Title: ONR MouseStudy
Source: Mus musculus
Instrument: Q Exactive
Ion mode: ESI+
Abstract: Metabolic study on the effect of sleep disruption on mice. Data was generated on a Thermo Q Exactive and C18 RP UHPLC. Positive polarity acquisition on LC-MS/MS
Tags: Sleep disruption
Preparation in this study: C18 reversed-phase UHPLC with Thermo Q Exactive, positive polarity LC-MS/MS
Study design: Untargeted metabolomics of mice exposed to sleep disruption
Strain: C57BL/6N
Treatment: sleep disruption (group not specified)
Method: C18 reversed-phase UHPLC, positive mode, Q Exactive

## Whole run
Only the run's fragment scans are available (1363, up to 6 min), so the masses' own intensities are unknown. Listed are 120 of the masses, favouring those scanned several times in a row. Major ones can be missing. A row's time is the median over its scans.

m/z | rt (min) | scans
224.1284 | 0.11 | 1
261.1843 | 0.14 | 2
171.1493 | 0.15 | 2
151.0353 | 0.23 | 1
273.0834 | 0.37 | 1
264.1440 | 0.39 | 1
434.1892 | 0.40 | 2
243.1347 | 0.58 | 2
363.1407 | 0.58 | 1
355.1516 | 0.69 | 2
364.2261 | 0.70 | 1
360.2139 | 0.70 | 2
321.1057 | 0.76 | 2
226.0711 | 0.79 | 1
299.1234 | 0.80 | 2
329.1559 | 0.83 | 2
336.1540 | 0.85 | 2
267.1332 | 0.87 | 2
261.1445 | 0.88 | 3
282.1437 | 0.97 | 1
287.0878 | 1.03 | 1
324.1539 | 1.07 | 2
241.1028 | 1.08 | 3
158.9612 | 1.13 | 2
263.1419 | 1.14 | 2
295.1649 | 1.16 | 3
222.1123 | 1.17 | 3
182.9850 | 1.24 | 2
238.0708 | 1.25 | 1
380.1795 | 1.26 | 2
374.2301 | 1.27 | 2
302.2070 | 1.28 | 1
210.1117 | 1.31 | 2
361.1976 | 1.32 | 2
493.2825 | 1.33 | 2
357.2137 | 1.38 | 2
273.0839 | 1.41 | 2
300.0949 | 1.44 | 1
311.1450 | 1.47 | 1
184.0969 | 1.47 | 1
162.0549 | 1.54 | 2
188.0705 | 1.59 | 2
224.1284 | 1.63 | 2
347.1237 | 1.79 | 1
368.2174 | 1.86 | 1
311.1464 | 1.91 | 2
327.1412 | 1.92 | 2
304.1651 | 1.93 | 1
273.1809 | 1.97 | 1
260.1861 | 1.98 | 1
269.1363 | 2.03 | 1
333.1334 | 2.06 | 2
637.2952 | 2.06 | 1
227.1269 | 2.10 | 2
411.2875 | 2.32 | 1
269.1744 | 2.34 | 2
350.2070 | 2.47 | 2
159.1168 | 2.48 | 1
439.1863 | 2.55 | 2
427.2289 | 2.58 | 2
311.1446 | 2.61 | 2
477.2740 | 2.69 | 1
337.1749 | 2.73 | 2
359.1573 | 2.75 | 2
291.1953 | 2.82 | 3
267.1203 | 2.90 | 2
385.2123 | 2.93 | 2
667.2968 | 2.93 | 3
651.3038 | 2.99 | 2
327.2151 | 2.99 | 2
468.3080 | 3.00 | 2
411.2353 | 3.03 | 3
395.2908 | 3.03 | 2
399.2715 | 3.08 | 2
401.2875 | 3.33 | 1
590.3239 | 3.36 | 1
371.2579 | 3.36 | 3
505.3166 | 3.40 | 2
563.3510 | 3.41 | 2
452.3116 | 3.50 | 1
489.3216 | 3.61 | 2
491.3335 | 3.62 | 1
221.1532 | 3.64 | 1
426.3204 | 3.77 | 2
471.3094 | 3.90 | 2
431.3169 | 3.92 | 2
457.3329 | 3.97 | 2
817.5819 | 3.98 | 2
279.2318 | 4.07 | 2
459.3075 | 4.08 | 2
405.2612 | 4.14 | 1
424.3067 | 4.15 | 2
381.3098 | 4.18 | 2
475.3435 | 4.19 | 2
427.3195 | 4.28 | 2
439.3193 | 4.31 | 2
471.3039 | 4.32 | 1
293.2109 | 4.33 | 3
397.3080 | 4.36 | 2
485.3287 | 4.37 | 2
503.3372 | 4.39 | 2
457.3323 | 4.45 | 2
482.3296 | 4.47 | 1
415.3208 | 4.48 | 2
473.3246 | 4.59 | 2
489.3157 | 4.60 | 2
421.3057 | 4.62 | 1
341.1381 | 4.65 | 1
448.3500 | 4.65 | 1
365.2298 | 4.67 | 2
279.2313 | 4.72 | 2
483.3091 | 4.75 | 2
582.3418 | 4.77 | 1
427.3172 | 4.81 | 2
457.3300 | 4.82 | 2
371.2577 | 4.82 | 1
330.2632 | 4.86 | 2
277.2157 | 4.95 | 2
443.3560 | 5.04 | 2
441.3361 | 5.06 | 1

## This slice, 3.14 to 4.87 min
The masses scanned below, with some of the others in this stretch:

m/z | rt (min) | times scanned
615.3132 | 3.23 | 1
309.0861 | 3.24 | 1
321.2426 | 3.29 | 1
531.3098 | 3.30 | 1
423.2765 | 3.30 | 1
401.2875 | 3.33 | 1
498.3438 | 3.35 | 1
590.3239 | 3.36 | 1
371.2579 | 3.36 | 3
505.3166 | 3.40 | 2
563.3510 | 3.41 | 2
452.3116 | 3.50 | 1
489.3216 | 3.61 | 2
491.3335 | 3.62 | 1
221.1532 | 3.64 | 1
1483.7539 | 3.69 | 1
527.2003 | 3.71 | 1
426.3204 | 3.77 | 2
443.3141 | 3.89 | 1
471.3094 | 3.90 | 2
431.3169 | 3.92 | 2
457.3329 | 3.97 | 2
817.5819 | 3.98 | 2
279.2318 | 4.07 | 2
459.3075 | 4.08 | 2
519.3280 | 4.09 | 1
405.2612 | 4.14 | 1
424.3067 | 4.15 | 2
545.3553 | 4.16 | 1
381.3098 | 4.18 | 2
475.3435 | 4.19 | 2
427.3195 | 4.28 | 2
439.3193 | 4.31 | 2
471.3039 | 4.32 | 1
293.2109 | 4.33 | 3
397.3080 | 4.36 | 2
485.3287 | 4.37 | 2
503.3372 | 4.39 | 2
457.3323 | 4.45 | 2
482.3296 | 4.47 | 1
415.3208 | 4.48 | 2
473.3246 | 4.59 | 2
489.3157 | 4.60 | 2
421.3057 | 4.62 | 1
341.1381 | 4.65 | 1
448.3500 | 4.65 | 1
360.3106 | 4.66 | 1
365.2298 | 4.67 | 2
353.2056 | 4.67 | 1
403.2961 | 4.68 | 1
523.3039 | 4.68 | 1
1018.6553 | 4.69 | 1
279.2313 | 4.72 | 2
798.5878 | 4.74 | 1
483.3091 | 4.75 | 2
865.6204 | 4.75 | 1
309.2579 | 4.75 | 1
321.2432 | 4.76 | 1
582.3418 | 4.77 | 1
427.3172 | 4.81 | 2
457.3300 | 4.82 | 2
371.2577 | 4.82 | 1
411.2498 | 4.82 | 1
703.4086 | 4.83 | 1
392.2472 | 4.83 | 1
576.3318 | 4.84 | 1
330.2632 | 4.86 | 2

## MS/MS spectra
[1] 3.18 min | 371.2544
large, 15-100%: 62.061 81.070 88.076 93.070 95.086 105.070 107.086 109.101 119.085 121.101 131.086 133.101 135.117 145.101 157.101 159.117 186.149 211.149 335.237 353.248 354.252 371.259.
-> Small ions: 159.117 C12H15+, 157.101 C12H13+, 145.101 C11H13+, 135.117 C10H15+, 131.086 C10H11+, 119.085 C9H11+, 109.101 C8H13+, 107.086 C8H11+, 105.070 C8H9+, 95.086 C7H11+, 93.070 C7H9+, 88.076 C4H10NO+, 81.070 C6H9+, 62.061 C2H8NO+. Formula: undetermined. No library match.

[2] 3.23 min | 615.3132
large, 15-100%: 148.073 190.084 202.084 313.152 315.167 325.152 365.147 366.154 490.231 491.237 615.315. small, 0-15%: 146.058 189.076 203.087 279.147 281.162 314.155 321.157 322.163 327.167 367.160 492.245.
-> [M+Na]+ of C33H44N4O6; best candidate, uncertain: Urobilinogen, CCC1=C(C)C(Cc2[nH]c(Cc3[nH]c(CC4NC(=O)C(C)=C4CC)c(C)c3CCC(=O)O)c(CCC(=O)O)c2C)NC1=O. Confidence 0.64. Likely class: Tetrapyrroles and derivatives.
Possible structures for C33H44N4O6 [M+Na]+ (probability):
Urobilinogen, CCC1=C(C)C(Cc2[nH]c(Cc3[nH]c(CC4NC(=O)C(C)=C4CC)c(C)c3CCC(=O)O)c(CCC(=O)O)c2C)NC1=O 64%
CCC1=C(C)C(Cc2[nH]c(Cc3[nH]c(CC4NC(=O)C(CC)=C4C)c(C)c3CCC(=O)O)c(CCC(=O)O)c2C)NC1=O 4%
not listed 32%
Peaks:
615.315 C33H44N4NaO6+ (precursor)
492.245 C26H35N3NaO5+
491.237 C26H34N3NaO5+•
202.084 C10H13NNaO2+
190.084 C9H13NNaO2+
148.073 C7H11NNaO+
146.058 C7H9NNaO+

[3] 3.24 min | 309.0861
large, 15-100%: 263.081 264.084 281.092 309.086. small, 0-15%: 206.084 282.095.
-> [M+H]+ of C17H12N2O4, probably Flazin, O=C(O)c1cc2c([nH]c3ccccc32)c(-c2ccc(CO)o2)n1. Confidence 0.75.
Possible structures for C17H12N2O4 [M+H]+ (probability):
Flazin, O=C(O)c1cc2c([nH]c3ccccc32)c(-c2ccc(CO)o2)n1 75%
not listed 25%
Peaks:
309.086 C17H13N2O4+ (precursor)
281.092 C16H13N2O3+ (CO lost)
263.081 C16H11N2O2+ (CH2O2 lost)

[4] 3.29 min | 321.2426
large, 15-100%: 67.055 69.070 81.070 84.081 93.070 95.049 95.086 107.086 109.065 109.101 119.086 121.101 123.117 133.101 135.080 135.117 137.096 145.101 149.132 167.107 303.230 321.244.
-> Small ions: 149.132 C11H17+, 145.101 C11H13+, 135.117 C10H15+, 123.117 C9H15+, 119.086 C9H11+, 109.101 C8H13+, 107.086 C8H11+, 95.086 C7H11+, 93.070 C7H9+, 84.081 C5H10N+, 81.070 C6H9+, 69.070 C5H9+, 67.055 C5H7+. Possible markers: 84.081 (lysine or pipecolate immonium). Formula: undetermined. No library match.

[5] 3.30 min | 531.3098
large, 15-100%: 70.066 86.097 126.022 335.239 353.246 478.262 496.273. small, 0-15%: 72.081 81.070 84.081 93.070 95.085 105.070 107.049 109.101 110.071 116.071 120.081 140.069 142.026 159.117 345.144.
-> Likely formula C26H43NO7S ([M+NH4]+, ion C26H47N2O7S+). This scan alone may not settle the call. Confidence 0.88.
Possible structures for C26H43NO7S [M+NH4]+ (probability):
CC(CCC(=O)NCCS(=O)(=O)O)C1CCC2C3C(=O)C(O)C4CC(O)CCC4(C)C3CCC12C (in silico) 11%
7-oxo-taurodeoxycholate, CC(CCC(=O)NCCS(=O)(=O)O)C1CCC2C3C(=O)CC4CC(O)CCC4(C)C3CC(O)C12C 11%
not listed 78%
Peaks:
496.273 C26H42NO6S+ (H2O + NH3 lost)
478.262 C26H40NO5S+ (2 H2O + NH3 lost)
159.117 C12H15+
126.022 C2H8NO3S+
120.081 C8H10N+
116.071 C5H10NO2+
109.101 C8H13+
107.049 C7H7O+
105.070 C8H9+
95.085 C7H11+
93.070 C7H9+
86.097 C5H12N+
84.081 C5H10N+
81.070 C6H9+
72.081 C4H10N+
70.066 C4H8N+

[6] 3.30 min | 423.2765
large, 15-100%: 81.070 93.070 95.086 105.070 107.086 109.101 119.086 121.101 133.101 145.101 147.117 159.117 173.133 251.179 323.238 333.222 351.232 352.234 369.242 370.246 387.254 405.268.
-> Neutral losses: 2 H2O to 387.254. Small ions: 173.133 C13H17+, 159.117 C12H15+, 147.117 C11H15+, 145.101 C11H13+, 119.086 C9H11+, 109.101 C8H13+, 107.086 C8H11+, 105.070 C8H9+, 95.086 C7H11+, 93.070 C7H9+, 81.070 C6H9+. Formula candidates: C25H35N4O2+, score 0.21. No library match.

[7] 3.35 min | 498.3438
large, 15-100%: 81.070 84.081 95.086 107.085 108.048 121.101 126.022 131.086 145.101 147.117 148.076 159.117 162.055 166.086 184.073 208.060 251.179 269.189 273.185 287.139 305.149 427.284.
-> Small ions: 159.117 C12H15+, 147.117 C11H15+, 145.101 C11H13+, 131.086 C10H11+, 107.085 C8H11+, 95.086 C7H11+, 84.081 C5H10N+, 81.070 C6H9+. Possible markers: 84.081 (lysine or pipecolate immonium). Formula: undetermined. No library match.

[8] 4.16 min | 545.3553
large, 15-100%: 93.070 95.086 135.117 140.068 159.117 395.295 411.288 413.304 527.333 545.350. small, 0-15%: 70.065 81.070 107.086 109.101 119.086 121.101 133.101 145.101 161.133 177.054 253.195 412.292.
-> Small ions: 161.133 C12H17+, 159.117 C12H15+, 145.101 C11H13+, 135.117 C10H15+, 119.086 C9H11+, 109.101 C8H13+, 107.086 C8H11+, 95.086 C7H11+, 93.070 C7H9+, 81.070 C6H9+, 70.065 C4H8N+. Formula: undetermined. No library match.

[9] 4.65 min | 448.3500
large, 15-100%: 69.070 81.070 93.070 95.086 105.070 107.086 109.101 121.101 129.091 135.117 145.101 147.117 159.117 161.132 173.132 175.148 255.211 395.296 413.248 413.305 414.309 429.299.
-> Best ion formula, uncertain: C28H47O4+. The selected precursor is its M+1 isotope peak. Confidence 0.58.

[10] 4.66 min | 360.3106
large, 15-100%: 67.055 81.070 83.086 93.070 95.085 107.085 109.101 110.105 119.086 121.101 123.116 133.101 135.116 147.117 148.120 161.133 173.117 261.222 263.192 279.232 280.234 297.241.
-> Likely formula C20H38O4 ([M+NH4]+, ion C20H42NO4+). Confidence 0.87.
Peaks:
297.241 C18H33O3+
279.232 C18H31O2+
261.222 C18H29O+
173.117 C9H17O3+
161.133 C12H17+
147.117 C11H15+
135.116 C10H15+
123.116 C9H15+
119.086 C9H11+
109.101 C8H13+
107.085 C8H11+
95.085 C7H11+
93.070 C7H9+
83.086 C6H11+
81.070 C6H9+
67.055 C5H7+

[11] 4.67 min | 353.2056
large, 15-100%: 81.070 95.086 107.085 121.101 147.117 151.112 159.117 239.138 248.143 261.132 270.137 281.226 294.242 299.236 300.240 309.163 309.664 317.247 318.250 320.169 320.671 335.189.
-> Small ions: 159.117 C12H15+, 151.112 C10H15O+, 147.117 C11H15+, 107.085 C8H11+, 95.086 C7H11+, 81.070 C6H9+. Formula: undetermined. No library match.

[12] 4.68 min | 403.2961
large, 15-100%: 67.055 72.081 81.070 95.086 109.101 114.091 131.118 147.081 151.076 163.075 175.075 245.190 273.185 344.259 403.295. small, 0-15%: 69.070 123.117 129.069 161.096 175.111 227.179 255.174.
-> Best ion formula, uncertain: C24H39N2O3+. Confidence 0.52.
Peaks:
403.295 C24H39N2O3+ (precursor)
344.259 C22H34NO2+ (C2H5NO lost)
273.185 C18H25O2+
255.174 C18H23O+
245.190 C17H25O+
227.179 C17H23+
175.111 C12H15O+
175.075 C11H11O2+
163.075 C10H11O2+
161.096 C11H13O+
151.076 C9H11O2+
147.081 C10H11O+
131.118 C6H15N2O+
129.069 C10H9+
123.117 C9H15+
114.091 C6H12NO+
109.101 C8H13+
95.086 C7H11+
81.070 C6H9+
72.081 C4H10N+
69.070 C5H9+
67.055 C5H7+

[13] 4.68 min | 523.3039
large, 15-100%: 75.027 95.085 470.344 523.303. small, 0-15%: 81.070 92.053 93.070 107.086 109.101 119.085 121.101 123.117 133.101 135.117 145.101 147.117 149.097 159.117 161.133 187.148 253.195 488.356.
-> Likely formula C30H44O6 ([M+Na]+, ion C30H44NaO6+). This ion alone may not settle the call. Confidence 0.92.
Peaks:
523.303 C30H44NaO6+ (precursor)
253.195 C19H25+
187.148 C14H19+
161.133 C12H17+
159.117 C12H15+
149.097 C10H13O+
147.117 C11H15+
145.101 C11H13+
135.117 C10H15+
123.117 C9H15+
119.085 C9H11+
109.101 C8H13+
107.086 C8H11+
95.085 C7H11+
93.070 C7H9+
81.070 C6H9+

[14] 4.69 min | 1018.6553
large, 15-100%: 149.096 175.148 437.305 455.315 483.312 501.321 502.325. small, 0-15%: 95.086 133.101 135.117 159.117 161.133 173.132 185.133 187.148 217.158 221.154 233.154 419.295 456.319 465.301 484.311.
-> Likely formula C30H44O6 ([2M+NH4]+, ion C60H92NO12+). This ion alone may not settle the call. Confidence 0.80.
Peaks:
501.321 C30H45O6+
484.311 C22H46NO10+
483.312 C30H43O5+
465.301 C30H41O4+
455.315 C29H43O4+
437.305 C29H41O3+
419.295 C29H39O2+
233.154 C15H21O2+
221.154 C14H21O2+
217.158 C15H21O+
187.148 C14H19+
185.133 C14H17+
175.148 C13H19+
173.132 C13H17+
161.133 C12H17+
159.117 C12H15+
149.096 C10H13O+
135.117 C10H15+
95.086 C7H11+

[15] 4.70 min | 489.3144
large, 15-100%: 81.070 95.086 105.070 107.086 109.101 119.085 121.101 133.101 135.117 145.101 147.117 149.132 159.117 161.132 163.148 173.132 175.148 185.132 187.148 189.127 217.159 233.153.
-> Small ions: 173.132 C13H17+, 163.148 C12H19+, 161.132 C12H17+, 159.117 C12H15+, 149.132 C11H17+, 147.117 C11H15+, 145.101 C11H13+, 135.117 C10H15+, 119.085 C9H11+, 109.101 C8H13+, 107.086 C8H11+, 105.070 C8H9+, 95.086 C7H11+, 81.070 C6H9+. Formula candidates: C28H45N2O3S+, score 0.16. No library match.

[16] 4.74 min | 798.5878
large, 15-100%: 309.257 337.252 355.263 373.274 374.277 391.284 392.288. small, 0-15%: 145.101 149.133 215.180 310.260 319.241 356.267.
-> Likely 12-Ketolithocholic acid, CC(CCC(=O)O)C1CCC2C3CCC4CC(O)CCC4(C)C3CC(=O)C12C or a close isomer (C24H38O4, [2M+NH4]+). This ion alone may not settle the call. Confidence 0.78.
Peaks:
391.284 C24H39O4+
373.274 C24H37O3+
355.263 C24H35O2+
337.252 C24H33O+
319.241 C24H31+
309.257 C23H33+
215.180 C16H23+
149.133 C11H17+
145.101 C11H13+

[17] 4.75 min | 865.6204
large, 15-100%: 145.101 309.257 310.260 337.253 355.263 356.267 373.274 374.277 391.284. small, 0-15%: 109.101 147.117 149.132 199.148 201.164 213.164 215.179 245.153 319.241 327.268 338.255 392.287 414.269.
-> Small ions: 149.132 C11H17+, 147.117 C11H15+, 145.101 C11H13+. Formula: undetermined. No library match.

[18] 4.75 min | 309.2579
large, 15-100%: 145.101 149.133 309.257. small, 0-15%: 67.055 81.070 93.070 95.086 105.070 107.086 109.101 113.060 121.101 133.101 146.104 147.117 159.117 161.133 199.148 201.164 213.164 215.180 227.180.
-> Best ion formula, uncertain: C23H33+. Possibly formed in the source. Confidence 0.78.
Peaks:
309.257 C23H33+ (precursor)
227.180 C17H23+ (C6H10 lost)
215.180 C16H23+ (C7H10 lost)
213.164 C16H21+ (C7H12 lost)
201.164 C15H21+
199.148 C15H19+
161.133 C12H17+
159.117 C12H15+
149.133 C11H17+
147.117 C11H15+
145.101 C11H13+
109.101 C8H13+
107.086 C8H11+
105.070 C8H9+
95.086 C7H11+
93.070 C7H9+
81.070 C6H9+
67.055 C5H7+

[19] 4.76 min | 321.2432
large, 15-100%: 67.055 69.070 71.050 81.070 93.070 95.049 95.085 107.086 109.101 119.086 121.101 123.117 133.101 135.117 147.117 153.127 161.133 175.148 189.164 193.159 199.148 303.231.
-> Likely formula C20H32O3 ([M+H]+, ion C20H33O3+). Confidence 0.77.
Peaks:
303.231 C20H31O2+ (H2O lost)
193.159 C13H21O+
189.164 C14H21+
175.148 C13H19+
161.133 C12H17+
153.127 C10H17O+
147.117 C11H15+
135.117 C10H15+
123.117 C9H15+
119.086 C9H11+
109.101 C8H13+
107.086 C8H11+
95.085 C7H11+
95.049 C6H7O+
93.070 C7H9+
81.070 C6H9+
71.050 C4H7O+
69.070 C5H9+
67.055 C5H7+

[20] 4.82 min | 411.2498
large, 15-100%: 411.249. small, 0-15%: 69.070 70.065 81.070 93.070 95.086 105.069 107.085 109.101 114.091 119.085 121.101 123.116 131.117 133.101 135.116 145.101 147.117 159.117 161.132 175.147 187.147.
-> Small ions: 161.132 C12H17+, 159.117 C12H15+, 147.117 C11H15+, 145.101 C11H13+, 135.116 C10H15+, 123.116 C9H15+, 119.085 C9H11+, 109.101 C8H13+, 107.085 C8H11+, 105.069 C8H9+, 95.086 C7H11+, 93.070 C7H9+, 81.070 C6H9+, 70.065 C4H8N+, 69.070 C5H9+. Possible markers: 70.065 (proline immonium). Formula candidates: C21H35N2O6+, score 0.21. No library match.

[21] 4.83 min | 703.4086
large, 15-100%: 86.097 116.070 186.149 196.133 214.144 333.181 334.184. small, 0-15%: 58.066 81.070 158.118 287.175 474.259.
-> Best ion formula, uncertain: C33H59N4O12+. Confidence 0.59.
Peaks:
333.181 C18H25N2O4+
287.175 C17H23N2O2+
214.144 C11H20NO3+
196.133 C11H18NO2+
186.149 C10H20NO2+
158.118 C8H16NO2+
116.070 C5H10NO2+
86.097 C5H12N+
81.070 C6H9+
58.066 C3H8N+

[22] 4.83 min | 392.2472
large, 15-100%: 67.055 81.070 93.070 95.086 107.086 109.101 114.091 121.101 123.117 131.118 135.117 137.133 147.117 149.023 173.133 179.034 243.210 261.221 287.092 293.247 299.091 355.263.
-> Likely formula C19H34O5S ([M+NH4]+, ion C19H38NO5S+). This scan alone may not settle the call. Confidence 0.70.
Peaks:
293.247 C19H33O2+
261.221 C18H29O+
243.210 C18H27+
173.133 C13H17+
149.023 C8H5O3+
147.117 C11H15+
137.133 C10H17+
135.117 C10H15+
123.117 C9H15+
109.101 C8H13+
107.086 C8H11+
95.086 C7H11+
93.070 C7H9+
81.070 C6H9+
67.055 C5H7+

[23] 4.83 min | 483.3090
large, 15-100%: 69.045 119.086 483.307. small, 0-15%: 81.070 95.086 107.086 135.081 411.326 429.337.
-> Appears at about the same time as scan 14, and together they fit one molecule, C30H44O6, as [2M+NH4]+ there and [M+H-H2O]+ here. From this scan alone: Likely formula C28H44O5 ([M+Na]+, ion C28H44NaO5+). Much of the strong signal is not assigned to this ion.

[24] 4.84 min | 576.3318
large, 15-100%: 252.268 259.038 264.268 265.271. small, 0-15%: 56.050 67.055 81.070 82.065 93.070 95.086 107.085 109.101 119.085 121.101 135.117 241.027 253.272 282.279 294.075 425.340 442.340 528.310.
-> Small ions: 135.117 C10H15+, 119.085 C9H11+, 109.101 C8H13+, 107.085 C8H11+, 95.086 C7H11+, 93.070 C7H9+, 82.065 C5H8N+, 81.070 C6H9+, 67.055 C5H7+, 56.050 C3H6N+. Formula candidates: C35H46NO6+, score 0.15. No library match.

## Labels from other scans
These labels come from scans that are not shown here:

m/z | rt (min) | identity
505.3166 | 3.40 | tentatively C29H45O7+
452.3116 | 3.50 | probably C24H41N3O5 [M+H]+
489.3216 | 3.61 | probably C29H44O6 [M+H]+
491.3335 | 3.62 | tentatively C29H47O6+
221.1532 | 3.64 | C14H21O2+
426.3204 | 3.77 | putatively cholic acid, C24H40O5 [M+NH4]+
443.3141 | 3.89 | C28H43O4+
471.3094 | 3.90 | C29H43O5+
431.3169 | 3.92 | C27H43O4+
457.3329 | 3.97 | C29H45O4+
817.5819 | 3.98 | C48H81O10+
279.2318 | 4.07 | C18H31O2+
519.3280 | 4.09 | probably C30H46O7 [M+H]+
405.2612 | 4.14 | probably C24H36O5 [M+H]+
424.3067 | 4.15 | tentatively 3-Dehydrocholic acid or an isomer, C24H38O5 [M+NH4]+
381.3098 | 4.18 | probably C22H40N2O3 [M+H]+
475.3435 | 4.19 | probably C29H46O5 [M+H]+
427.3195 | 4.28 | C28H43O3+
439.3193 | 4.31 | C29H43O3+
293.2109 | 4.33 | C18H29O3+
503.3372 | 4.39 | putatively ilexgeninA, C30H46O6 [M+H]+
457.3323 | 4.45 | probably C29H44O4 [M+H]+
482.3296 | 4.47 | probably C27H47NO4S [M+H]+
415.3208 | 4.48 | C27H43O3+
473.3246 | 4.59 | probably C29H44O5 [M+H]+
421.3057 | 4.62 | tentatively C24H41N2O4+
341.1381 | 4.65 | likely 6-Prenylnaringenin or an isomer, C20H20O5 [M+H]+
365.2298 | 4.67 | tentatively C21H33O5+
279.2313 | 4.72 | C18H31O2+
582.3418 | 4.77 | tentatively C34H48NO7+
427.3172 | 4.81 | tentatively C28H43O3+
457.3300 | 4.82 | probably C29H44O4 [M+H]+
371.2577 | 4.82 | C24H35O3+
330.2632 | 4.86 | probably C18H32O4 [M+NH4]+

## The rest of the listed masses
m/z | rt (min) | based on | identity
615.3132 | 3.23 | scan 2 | tentatively Urobilinogen, C33H44N4O6 [M+Na]+
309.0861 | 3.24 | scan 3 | likely Flazin, C17H12N2O4 [M+H]+
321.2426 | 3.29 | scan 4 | unassigned
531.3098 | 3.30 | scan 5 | probably C26H43NO7S [M+NH4]+
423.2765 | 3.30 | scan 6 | unassigned
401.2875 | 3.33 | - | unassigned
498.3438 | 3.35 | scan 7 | unassigned
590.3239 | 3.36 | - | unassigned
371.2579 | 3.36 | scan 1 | unassigned
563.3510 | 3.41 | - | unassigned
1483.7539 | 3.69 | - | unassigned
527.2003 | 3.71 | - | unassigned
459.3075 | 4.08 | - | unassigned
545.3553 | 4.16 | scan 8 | unassigned
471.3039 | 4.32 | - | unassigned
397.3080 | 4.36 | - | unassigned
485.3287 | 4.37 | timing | probably [M+H-H2O]+ of the molecule that gives 503.3372 (putatively ilexgeninA)
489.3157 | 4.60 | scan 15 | unassigned
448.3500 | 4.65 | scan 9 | perhaps an isotope peak of C28H47O4+
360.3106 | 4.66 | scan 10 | probably C20H38O4 [M+NH4]+
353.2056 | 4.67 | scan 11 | unassigned
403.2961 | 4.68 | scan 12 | tentatively C24H39N2O3+
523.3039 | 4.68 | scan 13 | probably C30H44O6 [M+Na]+
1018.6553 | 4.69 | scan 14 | probably C30H44O6 [2M+NH4]+
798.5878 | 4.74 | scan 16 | likely 12-Ketolithocholic acid or an isomer, C24H38O4 [2M+NH4]+
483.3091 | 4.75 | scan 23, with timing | probably C28H44O5 [M+Na]+ (the spectrum may be mixed), though it may just be [M+H-H2O]+ of the molecule that gives 1018.6553 (C30H44O6)
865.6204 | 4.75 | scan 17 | unassigned
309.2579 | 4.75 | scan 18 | tentatively C23H33+
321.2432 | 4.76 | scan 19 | probably C20H32O3 [M+H]+
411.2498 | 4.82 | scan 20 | unassigned
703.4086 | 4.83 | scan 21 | tentatively C33H59N4O12+
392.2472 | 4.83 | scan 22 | probably C19H34O5S [M+NH4]+
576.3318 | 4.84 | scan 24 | unassigned

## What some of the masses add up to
- At 4.39 min, 2 masses probably come from one molecule, putatively ilexgeninA (C30H46O6): 503.3372 [M+H]+ and 485.3287 [M+H-H2O]+.